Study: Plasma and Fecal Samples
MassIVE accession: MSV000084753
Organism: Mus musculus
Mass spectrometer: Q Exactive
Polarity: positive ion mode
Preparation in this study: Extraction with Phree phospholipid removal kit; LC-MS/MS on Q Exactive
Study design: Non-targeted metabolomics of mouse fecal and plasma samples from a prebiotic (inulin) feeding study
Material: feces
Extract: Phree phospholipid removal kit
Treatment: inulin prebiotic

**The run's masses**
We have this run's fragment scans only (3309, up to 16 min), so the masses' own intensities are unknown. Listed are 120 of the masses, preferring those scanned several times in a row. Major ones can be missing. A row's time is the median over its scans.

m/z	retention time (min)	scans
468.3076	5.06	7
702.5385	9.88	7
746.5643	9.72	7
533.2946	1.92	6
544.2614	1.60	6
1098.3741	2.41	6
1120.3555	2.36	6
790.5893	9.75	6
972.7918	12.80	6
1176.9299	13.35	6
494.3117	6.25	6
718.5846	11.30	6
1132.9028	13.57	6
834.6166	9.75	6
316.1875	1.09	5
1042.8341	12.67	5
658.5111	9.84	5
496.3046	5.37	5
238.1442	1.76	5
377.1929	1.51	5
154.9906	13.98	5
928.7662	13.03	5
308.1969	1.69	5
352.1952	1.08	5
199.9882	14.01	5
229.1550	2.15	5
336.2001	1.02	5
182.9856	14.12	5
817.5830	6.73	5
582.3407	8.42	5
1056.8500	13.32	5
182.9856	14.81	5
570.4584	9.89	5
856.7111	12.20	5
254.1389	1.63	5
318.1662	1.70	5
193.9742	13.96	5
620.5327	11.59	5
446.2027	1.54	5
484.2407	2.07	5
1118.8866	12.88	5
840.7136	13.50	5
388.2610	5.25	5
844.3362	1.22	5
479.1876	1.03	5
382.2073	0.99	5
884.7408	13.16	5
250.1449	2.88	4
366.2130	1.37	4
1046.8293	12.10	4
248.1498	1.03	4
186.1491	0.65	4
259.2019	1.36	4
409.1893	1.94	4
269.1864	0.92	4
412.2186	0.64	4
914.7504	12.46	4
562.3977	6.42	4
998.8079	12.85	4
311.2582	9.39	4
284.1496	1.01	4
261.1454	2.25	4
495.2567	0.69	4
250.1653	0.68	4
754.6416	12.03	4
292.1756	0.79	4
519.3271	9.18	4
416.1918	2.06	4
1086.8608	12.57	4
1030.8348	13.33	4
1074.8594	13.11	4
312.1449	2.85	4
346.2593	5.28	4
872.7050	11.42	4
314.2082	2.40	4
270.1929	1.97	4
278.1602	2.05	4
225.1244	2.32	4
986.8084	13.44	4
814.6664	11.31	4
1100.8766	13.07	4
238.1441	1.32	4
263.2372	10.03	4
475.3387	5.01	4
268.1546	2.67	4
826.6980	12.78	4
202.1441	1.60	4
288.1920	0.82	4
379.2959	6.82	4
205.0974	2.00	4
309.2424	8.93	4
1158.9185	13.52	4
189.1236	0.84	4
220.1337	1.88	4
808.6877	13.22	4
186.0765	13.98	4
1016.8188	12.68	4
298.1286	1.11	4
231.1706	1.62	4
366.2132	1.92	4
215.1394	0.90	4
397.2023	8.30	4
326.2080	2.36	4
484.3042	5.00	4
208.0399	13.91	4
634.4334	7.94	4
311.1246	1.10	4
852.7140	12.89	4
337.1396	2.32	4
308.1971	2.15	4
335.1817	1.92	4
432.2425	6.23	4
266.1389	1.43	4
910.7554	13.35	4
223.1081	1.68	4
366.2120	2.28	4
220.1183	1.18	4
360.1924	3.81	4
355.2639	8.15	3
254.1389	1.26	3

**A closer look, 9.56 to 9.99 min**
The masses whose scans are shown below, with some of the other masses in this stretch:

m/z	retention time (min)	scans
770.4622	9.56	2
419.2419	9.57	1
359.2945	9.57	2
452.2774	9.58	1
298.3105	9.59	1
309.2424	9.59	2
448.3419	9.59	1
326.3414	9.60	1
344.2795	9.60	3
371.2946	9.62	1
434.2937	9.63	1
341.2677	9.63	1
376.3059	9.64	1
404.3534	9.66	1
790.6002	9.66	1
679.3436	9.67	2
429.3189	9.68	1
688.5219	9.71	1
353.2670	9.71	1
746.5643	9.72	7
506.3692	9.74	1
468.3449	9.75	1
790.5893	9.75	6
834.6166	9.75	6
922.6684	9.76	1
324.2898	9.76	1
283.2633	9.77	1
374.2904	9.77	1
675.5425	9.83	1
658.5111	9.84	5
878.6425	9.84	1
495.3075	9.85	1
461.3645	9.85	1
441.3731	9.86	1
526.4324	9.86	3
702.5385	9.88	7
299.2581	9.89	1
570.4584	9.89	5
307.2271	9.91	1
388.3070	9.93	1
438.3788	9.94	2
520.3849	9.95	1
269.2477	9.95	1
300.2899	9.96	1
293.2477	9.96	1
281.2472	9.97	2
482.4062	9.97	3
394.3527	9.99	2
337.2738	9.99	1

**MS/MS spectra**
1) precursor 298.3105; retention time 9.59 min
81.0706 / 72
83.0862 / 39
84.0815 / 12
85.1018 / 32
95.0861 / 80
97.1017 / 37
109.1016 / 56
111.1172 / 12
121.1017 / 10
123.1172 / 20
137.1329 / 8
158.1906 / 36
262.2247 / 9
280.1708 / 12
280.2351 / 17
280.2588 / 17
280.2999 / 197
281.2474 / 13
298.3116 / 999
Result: The ion is C19H40NO+.

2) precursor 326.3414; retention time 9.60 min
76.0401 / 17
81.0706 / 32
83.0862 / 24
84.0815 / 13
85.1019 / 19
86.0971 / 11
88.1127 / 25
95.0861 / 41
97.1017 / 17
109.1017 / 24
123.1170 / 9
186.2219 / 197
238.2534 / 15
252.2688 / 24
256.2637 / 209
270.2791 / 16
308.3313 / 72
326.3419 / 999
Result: Ion C21H44NO+, likely [M+H]+ of C21H43NO; structure open.

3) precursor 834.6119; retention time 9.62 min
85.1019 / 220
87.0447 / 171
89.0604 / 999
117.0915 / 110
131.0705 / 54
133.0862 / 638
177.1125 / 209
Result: Tentatively CCCCCCCCCCCCCOCCOCCOCCOCCOCCOCCOCCOCCOCCOCCOCCOCCOCCOCCO or a related isomer (C41H84O15, [M+NH4]+). Class: Organooxygen compounds.
Possible structures for C41H84O15 [M+NH4]+ (probability): 37% CCCCCCCCCCCCCOCCOCCOCCOCCOCCOCCOCCOCCOCCOCCOCCOCCOCCOCCO; 5% CC(C)CCCCCCCCCCOCCOCCOCCOCCOCCOCCOCCOCCOCCOCCOCCOCCOCCOCCO; 58% other

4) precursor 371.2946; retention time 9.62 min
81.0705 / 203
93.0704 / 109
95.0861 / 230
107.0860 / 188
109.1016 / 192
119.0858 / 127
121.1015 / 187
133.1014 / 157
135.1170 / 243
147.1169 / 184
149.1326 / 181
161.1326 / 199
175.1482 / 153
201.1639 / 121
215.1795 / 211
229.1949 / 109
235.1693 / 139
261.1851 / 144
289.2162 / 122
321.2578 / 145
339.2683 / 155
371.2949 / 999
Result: Mass differences fit CH4O to 339.2683. Likely Methyl Deoxycholate, COC(=O)CCC(C)C1CCC2C3CCC4CC(O)CCC4(C)C3CC(O)C12C or a close isomer (C25H42O4, [M+H-2H2O]+). Class: Steroids and steroid derivatives.
Possible structures (probability): 36% Methyl Deoxycholate, COC(=O)CCC(C)C1CCC2C3CCC4CC(O)CCC4(C)C3CC(O)C12C as [M+H-2H2O]+; 6% COC(=O)CCC(C)C1CCC2C3C(O)CC4CC(O)CCC4(C)C3CCC12C as [M+H-2H2O]+; 5% COC(=O)CCC(C)C1CCC2C3CCC4C=CCCC4(C)C3CC(O)C12C as [M+H-H2O]+; 5% COC(=O)CCC(C)C1CCC2C3CCC4CC(O)CCC4(C)C3C(O)CC12C as [M+H-2H2O]+; 3% CC(CCC(=O)O)C1(C)CCC2C3C(O)CC4CC(O)CCC4(C)C3CCC21C as [M+H-2H2O]+; 45% other

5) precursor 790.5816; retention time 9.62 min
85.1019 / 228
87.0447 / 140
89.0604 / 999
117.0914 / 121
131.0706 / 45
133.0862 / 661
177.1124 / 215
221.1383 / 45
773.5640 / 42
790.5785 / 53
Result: Low-mass fragments fit 133.0862 C6H13O3+, 117.0914 C6H13O2+, 89.0604 C4H9O2+, 87.0447 C4H7O2+, 85.1019 C6H13+. Commonly read as 133.0862 (polyethylene glycol unit), 89.0604 (polyethylene glycol unit), though other structures fit. No confident formula. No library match.

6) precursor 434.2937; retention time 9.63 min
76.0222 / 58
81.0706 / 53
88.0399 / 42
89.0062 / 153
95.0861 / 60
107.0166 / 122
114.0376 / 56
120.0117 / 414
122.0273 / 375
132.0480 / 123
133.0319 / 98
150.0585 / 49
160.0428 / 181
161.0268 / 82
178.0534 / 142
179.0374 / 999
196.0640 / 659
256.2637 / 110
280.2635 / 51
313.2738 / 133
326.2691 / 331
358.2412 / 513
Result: Tentatively CCCCCCCCCCCCCCCC(=O)NC(CSCC(O)CO)C(=O)O or a related isomer (C22H43NO5S, [M+H]+). Class: Carboxylic acids and derivatives.

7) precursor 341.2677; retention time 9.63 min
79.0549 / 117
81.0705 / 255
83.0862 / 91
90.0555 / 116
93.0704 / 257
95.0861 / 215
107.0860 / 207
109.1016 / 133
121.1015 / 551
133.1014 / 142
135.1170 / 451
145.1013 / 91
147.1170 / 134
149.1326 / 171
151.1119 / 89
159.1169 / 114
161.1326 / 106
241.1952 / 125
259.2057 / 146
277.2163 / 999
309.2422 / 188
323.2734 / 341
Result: Mass differences fit CH4O to 309.2422. Ion C20H37O4+, likely [M+H]+ of C20H36O4; structure open.
Possible structures for C20H36O4 [M+H]+ (probability): 35% dimethyl (E)-octadec-9-enedioate, COC(=O)CCCCCCCC=CCCCCCCCC(=O)OC; 65% other

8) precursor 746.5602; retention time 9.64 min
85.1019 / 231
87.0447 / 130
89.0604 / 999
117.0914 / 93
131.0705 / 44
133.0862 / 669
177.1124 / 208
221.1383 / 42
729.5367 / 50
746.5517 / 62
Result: Tentatively CCCCCCCCCCCCCOCCOCCOCCOCCOCCOCCOCCOCCOCCOCCOCCOCCO or a related isomer (C37H76O13, [M+NH4]+).
Possible structures for C37H76O13 [M+NH4]+ (probability): 37% CCCCCCCCCCCCCOCCOCCOCCOCCOCCOCCOCCOCCOCCOCCOCCOCCO; 4% CC(C)CCCCCCCCCCOCCOCCOCCOCCOCCOCCOCCOCCOCCOCCOCCOCCO; 59% other

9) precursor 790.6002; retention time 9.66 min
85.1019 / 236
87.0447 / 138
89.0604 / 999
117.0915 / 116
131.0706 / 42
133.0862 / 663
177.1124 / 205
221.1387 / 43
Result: Low-mass fragments fit 133.0862 C6H13O3+, 117.0915 C6H13O2+, 89.0604 C4H9O2+, 87.0447 C4H7O2+, 85.1019 C6H13+. Commonly read as 133.0862 (polyethylene glycol unit), 89.0604 (polyethylene glycol unit), though other structures fit. No confident formula. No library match.

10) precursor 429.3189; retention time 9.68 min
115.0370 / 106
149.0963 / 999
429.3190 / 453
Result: Ion C22H46NaO6+, likely [M+Na]+ of C22H46O6; structure open.

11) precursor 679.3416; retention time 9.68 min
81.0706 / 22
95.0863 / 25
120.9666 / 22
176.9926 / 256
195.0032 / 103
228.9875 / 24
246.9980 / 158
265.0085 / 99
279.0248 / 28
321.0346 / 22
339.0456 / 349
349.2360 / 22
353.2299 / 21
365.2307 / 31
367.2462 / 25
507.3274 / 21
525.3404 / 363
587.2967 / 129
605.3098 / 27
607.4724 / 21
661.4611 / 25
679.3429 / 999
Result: Best ion formula, uncertain: C30H57NaO13P+.

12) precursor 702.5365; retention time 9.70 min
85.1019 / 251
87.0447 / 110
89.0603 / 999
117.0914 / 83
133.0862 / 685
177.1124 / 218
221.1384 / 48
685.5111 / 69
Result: Ion C35H76NO12+, likely [M+NH4]+ of C35H72O12; structure open. Class: Organooxygen compounds.
Possible structures for C35H72O12 [M+NH4]+ (probability): 47% CCCCCCCCCCCCCOCCOCCOCCOCCOCCOCCOCCOCCOCCOCCOCCO; 4% CC(C)CCCCCCCCCCOCCOCCOCCOCCOCCOCCOCCOCCOCCOCCOCCO; 49% other

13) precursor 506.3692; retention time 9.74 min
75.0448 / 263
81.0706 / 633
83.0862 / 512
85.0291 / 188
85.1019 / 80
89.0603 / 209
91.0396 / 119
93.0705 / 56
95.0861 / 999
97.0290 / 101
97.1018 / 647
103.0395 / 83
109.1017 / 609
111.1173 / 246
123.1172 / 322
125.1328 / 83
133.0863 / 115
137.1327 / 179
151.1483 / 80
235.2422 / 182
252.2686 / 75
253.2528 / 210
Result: Low-mass fragments fit 109.1017 C8H13+, 97.1018 C7H13+, 95.0861 C7H11+, 83.0862 C6H11+, 81.0706 C6H9+. Ranked ion formulas (unconfirmed): C26H52NO8+, score 0.81. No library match.

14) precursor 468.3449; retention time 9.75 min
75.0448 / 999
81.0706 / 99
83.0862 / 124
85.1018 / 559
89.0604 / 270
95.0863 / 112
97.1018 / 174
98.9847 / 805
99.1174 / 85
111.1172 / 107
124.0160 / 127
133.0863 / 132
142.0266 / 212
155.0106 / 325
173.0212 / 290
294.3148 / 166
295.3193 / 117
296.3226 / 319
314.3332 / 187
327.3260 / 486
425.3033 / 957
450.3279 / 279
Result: Mass differences fit C2H8NO4P to 327.3260. A weak lead: LPE O-18:0, C23H50NO6P, [M+H]+.

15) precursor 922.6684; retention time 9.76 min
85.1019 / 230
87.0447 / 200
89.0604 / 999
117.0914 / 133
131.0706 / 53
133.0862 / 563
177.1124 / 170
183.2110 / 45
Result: Ion C45H96NO17+, likely [M+NH4]+ of C45H92O17; structure open. Class: Organooxygen compounds.
Possible structures for C45H92O17 [M+NH4]+ (probability): 17% CCCCCCCCCCOCC(C)OCC(C)OCC(C)OCCOCCOCCOCCOCCOCCOCCOCCOCCOCCOCCOCCOCCO (in silico); 83% other

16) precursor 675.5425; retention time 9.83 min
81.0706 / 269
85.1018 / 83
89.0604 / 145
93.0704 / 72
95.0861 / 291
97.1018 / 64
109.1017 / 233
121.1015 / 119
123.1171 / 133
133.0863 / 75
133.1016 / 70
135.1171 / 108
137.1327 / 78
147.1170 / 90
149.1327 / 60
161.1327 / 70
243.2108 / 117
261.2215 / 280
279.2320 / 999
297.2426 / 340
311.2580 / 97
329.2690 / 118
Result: Low-mass fragments fit 123.1171 C9H15+, 109.1017 C8H13+, 95.0861 C7H11+, 89.0604 C4H9O2+, 81.0706 C6H9+. Ranked ion formulas (unconfirmed): C38H75O9+, score 0.53; C37H76N2O6P+, score 0.10. Top candidate: [M+H]+ of C38H74O9. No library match.

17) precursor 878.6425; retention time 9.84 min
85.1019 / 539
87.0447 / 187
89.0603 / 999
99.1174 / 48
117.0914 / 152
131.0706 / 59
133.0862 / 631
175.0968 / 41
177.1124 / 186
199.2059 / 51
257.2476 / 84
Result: Tentatively CCCCCCCCCCCCCOCCOCCOCCOCCOCCOCCOCCOCCOCCOCCOCCOCCOCCOCCOCCO or a related isomer (C43H88O16, [M+NH4]+). Class: Organooxygen compounds.
Possible structures for C43H88O16 [M+NH4]+ (probability): 15% CCCCCCCCCCCCCOCCOCCOCCOCCOCCOCCOCCOCCOCCOCCOCCOCCOCCOCCOCCO; 85% other

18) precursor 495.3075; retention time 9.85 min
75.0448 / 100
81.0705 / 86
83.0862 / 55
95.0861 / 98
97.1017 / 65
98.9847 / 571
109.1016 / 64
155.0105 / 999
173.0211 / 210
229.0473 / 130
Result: Ion C24H48O8P+, likely [M+H]+ of C24H47O8P; structure open. Class: Glycerophospholipids.

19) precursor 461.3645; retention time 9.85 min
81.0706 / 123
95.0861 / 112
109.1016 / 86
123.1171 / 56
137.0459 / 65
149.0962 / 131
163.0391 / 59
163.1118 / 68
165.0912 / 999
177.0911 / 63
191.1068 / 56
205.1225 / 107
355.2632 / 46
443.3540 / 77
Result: Tentatively 13'-carboxy-alpha-tocopherol, Cc1c(C)c2c(c(C)c1O)CCC(C)(CCCC(C)CCCC(C)CCCC(C)C(=O)O)O2 or a related isomer (C29H48O4, [M+H]+). Class: Prenol lipids.

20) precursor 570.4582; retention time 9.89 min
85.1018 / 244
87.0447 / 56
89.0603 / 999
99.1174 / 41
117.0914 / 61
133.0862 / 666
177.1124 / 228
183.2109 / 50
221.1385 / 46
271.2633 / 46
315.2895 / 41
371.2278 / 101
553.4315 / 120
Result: Mass differences fit NH3 to 553.4315. Ion C29H64NO9+, likely [M+NH4]+ of C29H60O9; structure open. Class: Organooxygen compounds.
Possible structures for C29H60O9 [M+NH4]+ (probability): 24% CCCCCCCCCCCCCOCCOCCOCCOCCOCCOCCOCCOCCO; 4% CCCCCCCCCCCCOCCOCCOCCOCCOCCOCCOCCOCCOC; 3% CC(C)CCCCCCCCCCOCCOCCOCCOCCOCCOCCOCCOCCO; 69% other

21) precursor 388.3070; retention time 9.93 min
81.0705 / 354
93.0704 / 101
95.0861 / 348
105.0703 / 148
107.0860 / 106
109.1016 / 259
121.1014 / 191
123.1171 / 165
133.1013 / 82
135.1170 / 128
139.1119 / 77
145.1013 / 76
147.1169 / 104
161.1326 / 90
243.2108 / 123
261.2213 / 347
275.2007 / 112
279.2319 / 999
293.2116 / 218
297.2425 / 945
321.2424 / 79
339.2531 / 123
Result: Ion C21H42NO5+, likely [M+NH4]+ of C21H38O5; structure open. A better scan would help confirm this.
Possible structures for C21H38O5 [M+NH4]+ (probability): 12% CCCCCCC(CC1OC1CCCCCCCC(=O)OC)OC(C)=O; 88% other

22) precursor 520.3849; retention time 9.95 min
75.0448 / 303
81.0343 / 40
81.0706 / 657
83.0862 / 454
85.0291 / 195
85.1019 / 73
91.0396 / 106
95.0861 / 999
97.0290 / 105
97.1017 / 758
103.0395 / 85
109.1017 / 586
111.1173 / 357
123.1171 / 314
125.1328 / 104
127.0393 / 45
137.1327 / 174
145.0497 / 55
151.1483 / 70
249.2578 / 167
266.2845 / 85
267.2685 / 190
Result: Low-mass fragments fit 109.1017 C8H13+, 97.1017 C7H13+, 95.0861 C7H11+, 83.0862 C6H11+, 81.0706 C6H9+. Ranked ion formulas (unconfirmed): C27H54NO8+, score 0.81. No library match.

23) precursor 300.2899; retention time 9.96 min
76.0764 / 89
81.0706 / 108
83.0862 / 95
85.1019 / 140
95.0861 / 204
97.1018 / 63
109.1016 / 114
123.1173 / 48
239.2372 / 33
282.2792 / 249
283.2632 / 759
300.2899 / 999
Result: Mass differences fit NH3 to 283.2632, H2O to 282.2792. Likely Palmitoylethanolamide, CCCCCCCCCCCCCCCC(=O)NCCO or a close isomer (C18H37NO2, [M+H]+). Class: Organonitrogen compounds.

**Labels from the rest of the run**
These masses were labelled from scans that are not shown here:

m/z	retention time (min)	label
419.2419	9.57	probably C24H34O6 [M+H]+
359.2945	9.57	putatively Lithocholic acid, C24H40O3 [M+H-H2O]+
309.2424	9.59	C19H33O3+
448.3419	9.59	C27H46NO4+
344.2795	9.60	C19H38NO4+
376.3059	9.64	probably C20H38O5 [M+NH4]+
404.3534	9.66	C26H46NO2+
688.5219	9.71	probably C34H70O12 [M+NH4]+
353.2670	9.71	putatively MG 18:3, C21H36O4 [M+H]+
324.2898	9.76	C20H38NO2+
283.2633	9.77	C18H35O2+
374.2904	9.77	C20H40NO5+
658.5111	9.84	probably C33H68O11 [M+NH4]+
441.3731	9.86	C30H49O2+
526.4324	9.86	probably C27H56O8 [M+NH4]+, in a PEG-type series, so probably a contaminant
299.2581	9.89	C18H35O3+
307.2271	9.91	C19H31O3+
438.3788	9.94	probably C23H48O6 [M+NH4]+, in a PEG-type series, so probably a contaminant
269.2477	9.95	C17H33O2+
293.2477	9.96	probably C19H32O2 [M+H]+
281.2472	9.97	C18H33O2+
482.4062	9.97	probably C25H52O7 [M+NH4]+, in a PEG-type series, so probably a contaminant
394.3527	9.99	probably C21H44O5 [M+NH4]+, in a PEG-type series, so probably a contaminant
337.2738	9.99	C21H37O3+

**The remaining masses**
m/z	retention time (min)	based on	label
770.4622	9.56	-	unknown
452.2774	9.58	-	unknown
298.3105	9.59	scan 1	C19H40NO+
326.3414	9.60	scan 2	probably C21H43NO [M+H]+
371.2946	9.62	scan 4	likely Methyl Deoxycholate or an isomer, C25H42O4 [M+H-2H2O]+
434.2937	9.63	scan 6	tentatively CCCCCCCCCCCCCCCC(=O)NC(CSCC(O)CO)C(=O)O or an isomer, C22H43NO5S [M+H]+
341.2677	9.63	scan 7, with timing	probably [M+H-H2O]+ of the molecule that gives 376.3059 (C20H38O5)
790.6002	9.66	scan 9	unknown
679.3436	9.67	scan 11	tentatively C30H57NaO13P+
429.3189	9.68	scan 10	probably C22H46O6 [M+Na]+
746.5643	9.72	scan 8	tentatively CCCCCCCCCCCCCOCCOCCOCCOCCOCCOCCOCCOCCOCCOCCOCCOCCO or an isomer, C37H76O13 [M+NH4]+, usually a lab contaminant
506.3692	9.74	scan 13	unknown
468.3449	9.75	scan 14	tentatively LPE O-18:0, C23H50NO6P [M+H]+
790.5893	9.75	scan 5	unknown
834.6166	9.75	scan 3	tentatively CCCCCCCCCCCCCOCCOCCOCCOCCOCCOCCOCCOCCOCCOCCOCCOCCOCCOCCO or an isomer, C41H84O15 [M+NH4]+, usually a lab contaminant
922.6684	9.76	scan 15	probably C45H92O17 [M+NH4]+
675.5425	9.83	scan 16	unknown
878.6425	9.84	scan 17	tentatively CCCCCCCCCCCCCOCCOCCOCCOCCOCCOCCOCCOCCOCCOCCOCCOCCOCCOCCOCCO or an isomer, C43H88O16 [M+NH4]+, usually a lab contaminant
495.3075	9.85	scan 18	probably C24H47O8P [M+H]+
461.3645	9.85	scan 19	tentatively 13'-carboxy-alpha-tocopherol or an isomer, C29H48O4 [M+H]+
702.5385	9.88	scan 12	probably C35H72O12 [M+NH4]+
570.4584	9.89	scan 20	probably C29H60O9 [M+NH4]+, in a PEG-type series, so probably a contaminant
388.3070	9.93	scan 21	probably C21H38O5 [M+NH4]+
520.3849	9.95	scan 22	unknown
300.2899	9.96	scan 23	likely Palmitoylethanolamide or an isomer, C18H37NO2 [M+H]+

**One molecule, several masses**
- At 9.64 min, 2 masses probably come from one molecule, C20H38O5: 376.3059 [M+NH4]+ and 341.2677 [M+H-H2O]+.